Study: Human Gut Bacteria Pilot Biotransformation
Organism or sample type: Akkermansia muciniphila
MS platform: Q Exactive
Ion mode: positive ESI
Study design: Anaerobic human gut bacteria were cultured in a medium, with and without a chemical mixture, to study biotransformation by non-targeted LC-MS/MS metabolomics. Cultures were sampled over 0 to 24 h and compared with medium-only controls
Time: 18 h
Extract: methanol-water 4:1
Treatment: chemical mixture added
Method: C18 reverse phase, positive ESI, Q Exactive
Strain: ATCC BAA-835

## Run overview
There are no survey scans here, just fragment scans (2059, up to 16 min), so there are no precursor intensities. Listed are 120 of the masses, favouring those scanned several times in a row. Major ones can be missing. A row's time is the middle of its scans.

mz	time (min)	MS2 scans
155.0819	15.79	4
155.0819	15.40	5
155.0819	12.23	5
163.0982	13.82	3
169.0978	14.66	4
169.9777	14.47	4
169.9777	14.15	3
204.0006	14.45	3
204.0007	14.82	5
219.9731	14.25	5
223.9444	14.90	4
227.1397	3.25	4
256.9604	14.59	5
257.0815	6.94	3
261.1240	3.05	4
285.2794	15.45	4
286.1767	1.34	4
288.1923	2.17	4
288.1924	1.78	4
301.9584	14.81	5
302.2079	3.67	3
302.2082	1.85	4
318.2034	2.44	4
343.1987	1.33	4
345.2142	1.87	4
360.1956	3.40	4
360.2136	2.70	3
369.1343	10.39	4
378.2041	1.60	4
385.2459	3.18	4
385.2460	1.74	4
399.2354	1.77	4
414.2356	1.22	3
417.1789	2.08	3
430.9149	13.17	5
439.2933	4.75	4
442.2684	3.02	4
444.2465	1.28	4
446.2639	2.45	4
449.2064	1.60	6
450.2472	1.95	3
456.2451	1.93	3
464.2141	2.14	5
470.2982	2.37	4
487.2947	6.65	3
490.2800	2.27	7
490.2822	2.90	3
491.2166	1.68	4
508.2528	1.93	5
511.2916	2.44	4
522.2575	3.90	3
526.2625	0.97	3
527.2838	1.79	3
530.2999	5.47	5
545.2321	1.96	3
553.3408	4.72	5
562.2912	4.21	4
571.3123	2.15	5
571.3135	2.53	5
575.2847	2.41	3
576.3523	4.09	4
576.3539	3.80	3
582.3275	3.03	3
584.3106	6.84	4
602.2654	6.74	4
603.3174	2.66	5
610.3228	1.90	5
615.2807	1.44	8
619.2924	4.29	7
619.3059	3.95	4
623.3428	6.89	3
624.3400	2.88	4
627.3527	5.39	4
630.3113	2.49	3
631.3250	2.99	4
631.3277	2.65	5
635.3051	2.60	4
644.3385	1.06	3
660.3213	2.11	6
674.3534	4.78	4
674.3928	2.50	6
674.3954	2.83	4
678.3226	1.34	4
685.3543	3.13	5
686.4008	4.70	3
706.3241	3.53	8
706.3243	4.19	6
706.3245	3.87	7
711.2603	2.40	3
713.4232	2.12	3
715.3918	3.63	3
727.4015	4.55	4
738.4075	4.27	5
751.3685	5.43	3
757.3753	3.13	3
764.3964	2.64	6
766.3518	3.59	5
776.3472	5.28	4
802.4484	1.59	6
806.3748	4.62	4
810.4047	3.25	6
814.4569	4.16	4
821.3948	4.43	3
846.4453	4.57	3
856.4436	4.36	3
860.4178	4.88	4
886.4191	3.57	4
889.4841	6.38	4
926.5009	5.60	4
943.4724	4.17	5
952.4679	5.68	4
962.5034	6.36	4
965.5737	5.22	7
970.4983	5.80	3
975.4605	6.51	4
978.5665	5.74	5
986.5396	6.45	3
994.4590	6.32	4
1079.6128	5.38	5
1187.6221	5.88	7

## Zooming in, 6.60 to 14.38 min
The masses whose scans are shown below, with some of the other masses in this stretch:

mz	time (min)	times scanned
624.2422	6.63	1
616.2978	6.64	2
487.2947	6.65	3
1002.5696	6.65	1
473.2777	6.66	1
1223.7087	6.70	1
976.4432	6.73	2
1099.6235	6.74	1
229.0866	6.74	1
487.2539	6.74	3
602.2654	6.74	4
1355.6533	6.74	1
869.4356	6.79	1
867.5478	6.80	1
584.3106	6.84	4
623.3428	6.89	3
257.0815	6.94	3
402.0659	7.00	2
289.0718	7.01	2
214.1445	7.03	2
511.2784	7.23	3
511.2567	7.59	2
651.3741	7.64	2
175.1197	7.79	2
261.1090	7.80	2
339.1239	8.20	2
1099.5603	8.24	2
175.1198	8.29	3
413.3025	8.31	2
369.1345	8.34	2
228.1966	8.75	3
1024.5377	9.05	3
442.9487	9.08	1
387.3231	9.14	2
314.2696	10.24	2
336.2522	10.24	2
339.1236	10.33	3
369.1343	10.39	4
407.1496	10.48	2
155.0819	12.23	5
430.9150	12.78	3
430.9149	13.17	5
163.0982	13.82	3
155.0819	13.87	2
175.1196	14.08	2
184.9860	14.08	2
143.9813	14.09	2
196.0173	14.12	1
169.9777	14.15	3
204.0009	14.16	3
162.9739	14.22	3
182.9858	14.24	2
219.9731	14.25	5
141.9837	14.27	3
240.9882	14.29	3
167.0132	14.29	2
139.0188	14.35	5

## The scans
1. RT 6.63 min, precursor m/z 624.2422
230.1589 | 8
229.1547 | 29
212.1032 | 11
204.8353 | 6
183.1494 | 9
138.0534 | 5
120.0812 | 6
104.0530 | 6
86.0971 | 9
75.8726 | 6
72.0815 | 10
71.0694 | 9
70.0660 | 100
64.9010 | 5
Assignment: By mass alone: 120.0812 C8H10N+, 86.0971 C5H12N+, 72.0815 C4H10N+. No formula scored well. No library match.

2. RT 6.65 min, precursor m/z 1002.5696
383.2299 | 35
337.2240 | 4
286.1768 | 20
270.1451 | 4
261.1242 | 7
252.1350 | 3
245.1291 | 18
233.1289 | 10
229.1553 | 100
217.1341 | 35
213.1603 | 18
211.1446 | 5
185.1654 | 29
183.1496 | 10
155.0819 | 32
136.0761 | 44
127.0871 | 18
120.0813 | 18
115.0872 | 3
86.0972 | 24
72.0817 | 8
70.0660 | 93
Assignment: Best ion formula, uncertain: C52H76N9O11+. (p = 0.78).
Annotated peaks:
70.0660 C4H8N+
72.0817 C4H10N+
86.0972 C5H12N+
120.0813 C8H10N+
127.0871 C6H11N2O+
136.0761 C8H10NO+
155.0819 C7H11N2O2+
183.1496 C10H19N2O+
185.1654 C10H21N2O+
211.1446 C11H19N2O2+
213.1603 C11H21N2O2+
217.1341 C13H17N2O+
229.1553 C11H21N2O3+
233.1289 C13H17N2O2+
245.1291 C14H17N2O2+
261.1242 C14H17N2O3+
286.1768 C13H24N3O4+

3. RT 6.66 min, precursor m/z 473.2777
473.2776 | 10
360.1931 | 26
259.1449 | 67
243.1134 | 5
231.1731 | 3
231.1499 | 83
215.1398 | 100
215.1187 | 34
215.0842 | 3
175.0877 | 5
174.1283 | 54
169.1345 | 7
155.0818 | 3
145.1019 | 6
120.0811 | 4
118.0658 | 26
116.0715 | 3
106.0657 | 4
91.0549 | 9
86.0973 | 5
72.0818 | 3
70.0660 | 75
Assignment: Best ion formula, uncertain: C25H37N4O5+. (p = 0.71).
Annotated peaks:
70.0660 C4H8N+
86.0973 C5H12N+
91.0549 C7H7+
106.0657 C7H8N+
118.0658 C8H8N+
120.0811 C8H10N+
145.1019 C11H13+
169.1345 C9H17N2O+
174.1283 C12H16N+
175.0877 C10H11N2O+
215.1187 C13H15N2O+
215.1398 C10H19N2O3+
231.1499 C14H19N2O+
243.1134 C14H15N2O2+
259.1449 C15H19N2O2+
360.1931 C19H26N3O4+ (loss of C6H11NO)
473.2776 C25H37N4O5+ precursor

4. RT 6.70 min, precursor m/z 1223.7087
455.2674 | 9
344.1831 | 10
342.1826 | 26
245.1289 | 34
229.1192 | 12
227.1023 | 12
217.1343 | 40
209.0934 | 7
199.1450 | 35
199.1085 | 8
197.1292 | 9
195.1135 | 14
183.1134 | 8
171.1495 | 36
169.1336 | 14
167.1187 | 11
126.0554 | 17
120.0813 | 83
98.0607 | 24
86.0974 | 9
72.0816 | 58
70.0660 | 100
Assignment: Best ion formula, uncertain: C60H95N12O15+. (p = 0.53).
Annotated peaks:
70.0660 C4H8N+
72.0816 C4H10N+
86.0974 C5H12N+
98.0607 C5H8NO+
120.0813 C8H10N+
126.0554 C6H8NO2+
167.1187 C9H15N2O+
169.1336 C9H17N2O+
171.1495 C9H19N2O+
183.1134 C9H15N2O2+
195.1135 C10H15N2O2+
197.1292 C10H17N2O2+
199.1085 C9H15N2O3+
199.1450 C10H19N2O2+
209.0934 C10H13N2O3+
217.1343 C13H17N2O+
227.1023 C8H13N5O3+•
229.1192 C10H17N2O4+
245.1289 C14H17N2O2+
342.1826 C19H24N3O3+

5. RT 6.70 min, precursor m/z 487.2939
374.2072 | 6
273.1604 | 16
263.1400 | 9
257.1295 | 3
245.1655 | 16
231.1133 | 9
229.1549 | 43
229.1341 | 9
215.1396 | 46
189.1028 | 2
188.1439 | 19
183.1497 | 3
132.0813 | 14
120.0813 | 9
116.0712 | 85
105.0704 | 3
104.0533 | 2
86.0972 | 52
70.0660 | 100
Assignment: Ion C26H39N4O5+, likely [M+H]+ of C26H38N4O5; structure open. This scan alone may not settle the call. (p = 0.70).
Annotated peaks:
70.0660 C4H8N+
86.0972 C5H12N+
116.0712 C5H10NO2+
120.0813 C8H10N+
132.0813 C9H10N+
188.1439 C13H18N+
215.1396 C10H19N2O3+
229.1341 C14H17N2O+
229.1549 C11H21N2O3+
231.1133 C13H15N2O2+
245.1655 C15H21N2O+
263.1400 C14H19N2O3+
273.1604 C16H21N2O2+

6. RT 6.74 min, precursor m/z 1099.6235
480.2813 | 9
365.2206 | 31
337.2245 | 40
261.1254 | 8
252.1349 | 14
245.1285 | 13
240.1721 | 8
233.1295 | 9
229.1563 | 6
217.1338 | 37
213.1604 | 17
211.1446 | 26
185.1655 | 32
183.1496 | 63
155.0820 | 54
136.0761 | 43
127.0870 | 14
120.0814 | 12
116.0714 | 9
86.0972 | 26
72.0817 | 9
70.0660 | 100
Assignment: Best ion formula, uncertain: C57H83N10O12+. (p = 0.60).
Annotated peaks:
70.0660 C4H8N+
72.0817 C4H10N+
86.0972 C5H12N+
116.0714 C5H10NO2+
120.0814 C8H10N+
127.0870 C6H11N2O+
136.0761 C8H10NO+
155.0820 C7H11N2O2+
183.1496 C10H19N2O+
185.1655 C10H21N2O+
211.1446 C11H19N2O2+
213.1604 C11H21N2O2+
217.1338 C13H17N2O+
229.1563 C11H21N2O3+
233.1295 C13H17N2O2+
240.1721 C12H22N3O2+
245.1285 C14H17N2O2+
252.1349 C12H18N3O3+
480.2813 C22H42NO10+

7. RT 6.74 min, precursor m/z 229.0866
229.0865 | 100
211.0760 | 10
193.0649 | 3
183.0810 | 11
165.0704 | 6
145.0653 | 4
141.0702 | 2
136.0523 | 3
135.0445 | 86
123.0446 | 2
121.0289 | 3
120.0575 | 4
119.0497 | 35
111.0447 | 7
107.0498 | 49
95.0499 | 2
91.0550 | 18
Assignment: [M+H]+ of C14H12O3, probably O=C1C=C(C=Cc2ccc(O)cc2)C=C(O)C1. (p = 0.75). Likely class: Stilbenes.
Annotated peaks:
91.0550 C7H7+ benzyl/tropylium
107.0498 C7H7O+ (loss of C7H6O2)
111.0447 C6H7O2+ from *C1=CC(=O)CC(O)=C1
119.0497 C8H7O+ from *C=Cc1ccc(O)cc1
135.0445 C8H7O2+ from *C=CC1=CC(=O)CC(O)=C1
145.0653 C10H9O+ (loss of C4H4O2)
165.0704 C13H9+ (loss of CH2O2 + H2O)
183.0810 C13H11O+ (loss of CH2O2)
211.0760 C14H11O2+ (loss of H2O)
229.0865 C14H13O3+ precursor
Structure candidates for C14H12O3 [M+H]+, most likely first:
O=C1C=C(C=Cc2ccc(O)cc2)C=C(O)C1, p=75%
something else, p=25%

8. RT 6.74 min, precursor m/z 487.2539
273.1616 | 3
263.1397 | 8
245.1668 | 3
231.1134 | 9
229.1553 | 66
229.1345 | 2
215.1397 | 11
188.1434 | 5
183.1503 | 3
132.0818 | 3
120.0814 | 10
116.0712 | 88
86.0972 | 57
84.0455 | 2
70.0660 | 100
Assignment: Best ion formula, uncertain: C25H35N4O6+. (p = 0.66).
Annotated peaks:
70.0660 C4H8N+
86.0972 C5H12N+
116.0712 C5H10NO2+
120.0814 C8H10N+
188.1434 C13H18N+
215.1397 C10H19N2O3+
229.1553 C11H21N2O3+
231.1134 C13H15N2O2+
263.1397 C14H19N2O3+
Structure candidates for C25H34N4O6 [M+H]+, most likely first:
CC(C)CC(NC(=O)C(Cc1ccccc1)NC(=O)C1CCC(=O)N1)C(=O)N1CCCC1C(=O)O (in silico), p=14%
something else, p=86%

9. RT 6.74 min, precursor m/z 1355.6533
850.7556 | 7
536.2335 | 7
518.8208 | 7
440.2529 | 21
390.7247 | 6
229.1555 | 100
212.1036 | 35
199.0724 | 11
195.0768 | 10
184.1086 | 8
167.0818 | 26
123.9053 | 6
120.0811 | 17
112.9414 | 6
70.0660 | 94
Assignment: By mass alone: 167.0818 C8H11N2O2+, 120.0811 C8H10N+. Possible markers: 120.0811 (phenylalanine immonium). No formula scored well. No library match.

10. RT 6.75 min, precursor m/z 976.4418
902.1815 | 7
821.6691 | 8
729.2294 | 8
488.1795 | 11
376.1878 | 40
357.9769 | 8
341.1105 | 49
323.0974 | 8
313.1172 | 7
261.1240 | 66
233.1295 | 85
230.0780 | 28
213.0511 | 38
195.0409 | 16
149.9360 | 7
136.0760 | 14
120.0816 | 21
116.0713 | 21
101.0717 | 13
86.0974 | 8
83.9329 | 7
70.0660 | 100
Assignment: Best ion formula, uncertain: C47H62N9O14+. (p = 0.72). Likely class: Polypeptides.
Annotated peaks:
70.0660 C4H8N+
86.0974 C5H12N+
101.0717 C4H9N2O+
116.0713 C5H10NO2+
120.0816 C8H10N+
136.0760 C8H10NO+
195.0409 C8H7N2O4+
213.0511 C8H9N2O5+
230.0780 C8H12N3O5+
233.1295 C13H17N2O2+
261.1240 C14H17N2O3+
313.1172 C13H13N8O2+
376.1878 C19H26N3O5+

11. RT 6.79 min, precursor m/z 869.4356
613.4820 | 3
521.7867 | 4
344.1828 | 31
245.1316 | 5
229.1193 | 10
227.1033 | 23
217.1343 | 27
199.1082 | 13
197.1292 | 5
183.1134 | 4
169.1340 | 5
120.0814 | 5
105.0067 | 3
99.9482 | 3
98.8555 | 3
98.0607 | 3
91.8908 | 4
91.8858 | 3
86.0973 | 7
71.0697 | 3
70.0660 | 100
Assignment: By mass alone: 120.0814 C8H10N+, 86.0973 C5H12N+. No formula scored well. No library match.

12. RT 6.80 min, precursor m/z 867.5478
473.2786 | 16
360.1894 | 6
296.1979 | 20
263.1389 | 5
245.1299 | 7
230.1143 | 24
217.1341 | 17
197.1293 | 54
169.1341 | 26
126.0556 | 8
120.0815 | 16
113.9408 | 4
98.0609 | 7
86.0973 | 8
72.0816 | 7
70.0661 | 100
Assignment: By mass alone: 169.1341 C9H17N2O+, 126.0556 C6H8NO2+, 120.0815 C8H10N+, 98.0609 C5H8NO+, 86.0973 C5H12N+. Possible markers: 120.0815 (phenylalanine immonium). No formula scored well. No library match.

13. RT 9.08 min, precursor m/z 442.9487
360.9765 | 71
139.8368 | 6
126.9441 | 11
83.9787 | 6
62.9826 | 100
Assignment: Reads as inorganic or metal-containing ion. (p = 0.65)

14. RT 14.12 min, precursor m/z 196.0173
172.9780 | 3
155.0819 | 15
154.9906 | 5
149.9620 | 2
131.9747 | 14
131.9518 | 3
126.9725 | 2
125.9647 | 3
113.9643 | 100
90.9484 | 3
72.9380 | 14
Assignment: Reads as inorganic or metal-containing ion. (p = 0.80)

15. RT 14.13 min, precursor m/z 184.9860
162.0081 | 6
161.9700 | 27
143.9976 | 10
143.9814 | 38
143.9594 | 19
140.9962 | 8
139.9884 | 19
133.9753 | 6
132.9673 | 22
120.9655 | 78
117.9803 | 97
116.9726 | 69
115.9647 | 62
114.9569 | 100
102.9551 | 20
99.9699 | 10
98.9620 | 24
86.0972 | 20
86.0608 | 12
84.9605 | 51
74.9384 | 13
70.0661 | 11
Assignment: Reads as inorganic or metal-containing ion. (p = 0.80)

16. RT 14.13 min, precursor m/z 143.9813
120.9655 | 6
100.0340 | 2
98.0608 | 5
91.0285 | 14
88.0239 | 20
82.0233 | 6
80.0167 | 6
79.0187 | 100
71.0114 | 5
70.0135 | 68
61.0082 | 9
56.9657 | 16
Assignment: No formula scored well. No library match.

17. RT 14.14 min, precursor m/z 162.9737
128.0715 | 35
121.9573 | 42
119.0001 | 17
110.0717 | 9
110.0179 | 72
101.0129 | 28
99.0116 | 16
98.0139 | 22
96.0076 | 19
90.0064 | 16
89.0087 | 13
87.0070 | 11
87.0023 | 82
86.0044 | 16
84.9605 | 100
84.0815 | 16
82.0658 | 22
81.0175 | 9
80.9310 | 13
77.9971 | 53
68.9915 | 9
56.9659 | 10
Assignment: No formula scored well. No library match.

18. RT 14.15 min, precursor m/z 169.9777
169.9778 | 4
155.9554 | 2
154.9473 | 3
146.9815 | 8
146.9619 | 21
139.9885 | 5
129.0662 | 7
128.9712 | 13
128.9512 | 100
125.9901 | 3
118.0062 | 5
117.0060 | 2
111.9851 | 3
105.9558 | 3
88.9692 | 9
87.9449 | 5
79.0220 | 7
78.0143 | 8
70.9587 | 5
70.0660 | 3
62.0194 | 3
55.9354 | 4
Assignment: Reads as inorganic or metal-containing ion. (p = 0.80)

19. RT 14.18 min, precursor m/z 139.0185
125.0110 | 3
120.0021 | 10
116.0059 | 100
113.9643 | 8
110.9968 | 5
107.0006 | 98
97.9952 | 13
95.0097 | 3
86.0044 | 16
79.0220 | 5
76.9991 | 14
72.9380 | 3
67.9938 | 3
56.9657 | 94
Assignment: Reads as calcium adduct ion (CaC4H7N2O+). This scan alone may not settle the call. (p = 0.91)

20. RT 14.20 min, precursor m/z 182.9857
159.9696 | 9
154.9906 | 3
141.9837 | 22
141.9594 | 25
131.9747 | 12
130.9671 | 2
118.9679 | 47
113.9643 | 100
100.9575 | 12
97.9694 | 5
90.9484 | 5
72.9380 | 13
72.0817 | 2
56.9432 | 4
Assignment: Reads as iron adduct ion (FeC5H7N2O2+). (p = 0.93)

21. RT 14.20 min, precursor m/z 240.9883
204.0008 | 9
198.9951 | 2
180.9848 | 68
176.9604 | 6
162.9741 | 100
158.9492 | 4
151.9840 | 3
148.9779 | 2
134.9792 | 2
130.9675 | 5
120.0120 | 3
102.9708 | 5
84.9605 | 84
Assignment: Reads as inorganic or metal-containing ion. (p = 0.80)

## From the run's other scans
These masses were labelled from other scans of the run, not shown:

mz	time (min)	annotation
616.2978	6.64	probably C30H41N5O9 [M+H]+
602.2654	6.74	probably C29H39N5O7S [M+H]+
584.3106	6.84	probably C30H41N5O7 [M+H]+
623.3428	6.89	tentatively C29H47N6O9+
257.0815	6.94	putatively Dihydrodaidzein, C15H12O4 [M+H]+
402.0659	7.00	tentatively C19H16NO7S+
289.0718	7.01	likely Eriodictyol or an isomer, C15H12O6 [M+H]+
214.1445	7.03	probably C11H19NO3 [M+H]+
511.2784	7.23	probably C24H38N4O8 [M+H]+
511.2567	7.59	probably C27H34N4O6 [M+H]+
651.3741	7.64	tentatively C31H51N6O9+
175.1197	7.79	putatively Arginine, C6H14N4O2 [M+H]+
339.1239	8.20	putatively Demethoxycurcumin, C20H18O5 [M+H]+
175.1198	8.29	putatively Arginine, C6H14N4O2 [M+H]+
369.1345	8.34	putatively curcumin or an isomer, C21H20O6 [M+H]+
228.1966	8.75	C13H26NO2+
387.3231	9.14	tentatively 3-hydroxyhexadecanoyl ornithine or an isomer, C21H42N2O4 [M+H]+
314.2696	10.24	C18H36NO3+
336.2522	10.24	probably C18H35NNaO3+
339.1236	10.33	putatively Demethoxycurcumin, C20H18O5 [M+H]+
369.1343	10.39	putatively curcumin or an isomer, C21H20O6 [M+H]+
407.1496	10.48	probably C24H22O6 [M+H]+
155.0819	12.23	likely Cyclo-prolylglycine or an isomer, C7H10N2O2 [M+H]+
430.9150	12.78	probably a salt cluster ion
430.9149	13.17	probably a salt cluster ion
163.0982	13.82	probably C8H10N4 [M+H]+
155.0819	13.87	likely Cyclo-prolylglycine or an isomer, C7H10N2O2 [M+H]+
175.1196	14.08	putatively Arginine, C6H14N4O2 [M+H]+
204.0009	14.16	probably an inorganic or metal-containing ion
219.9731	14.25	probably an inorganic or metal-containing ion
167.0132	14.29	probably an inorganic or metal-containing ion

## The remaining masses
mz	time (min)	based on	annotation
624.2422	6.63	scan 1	unknown
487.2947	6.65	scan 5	probably C26H38N4O5 [M+H]+
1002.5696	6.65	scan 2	tentatively C52H76N9O11+
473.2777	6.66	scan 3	tentatively C25H37N4O5+
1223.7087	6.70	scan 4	tentatively C60H95N12O15+
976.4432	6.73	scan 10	tentatively C47H62N9O14+
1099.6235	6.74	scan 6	tentatively C57H83N10O12+
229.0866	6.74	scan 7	likely O=C1C=C(C=Cc2ccc(O)cc2)C=C(O)C1, C14H12O3 [M+H]+
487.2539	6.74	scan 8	tentatively C25H35N4O6+
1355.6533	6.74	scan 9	unknown
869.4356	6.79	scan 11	unknown
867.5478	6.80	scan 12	unknown
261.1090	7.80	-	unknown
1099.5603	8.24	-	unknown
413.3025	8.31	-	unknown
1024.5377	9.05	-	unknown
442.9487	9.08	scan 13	probably an inorganic or metal-containing ion
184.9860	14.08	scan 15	probably an inorganic or metal-containing ion
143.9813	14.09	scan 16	unknown
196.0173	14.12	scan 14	probably an inorganic or metal-containing ion
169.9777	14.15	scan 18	probably an inorganic or metal-containing ion
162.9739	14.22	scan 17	unknown
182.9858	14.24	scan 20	probably an iron adduct ion
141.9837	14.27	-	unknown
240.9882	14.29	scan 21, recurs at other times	probably an inorganic or metal-containing ion (perhaps background, or a peak's tail)
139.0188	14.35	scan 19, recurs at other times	probably a calcium adduct ion (perhaps background, or a peak's tail)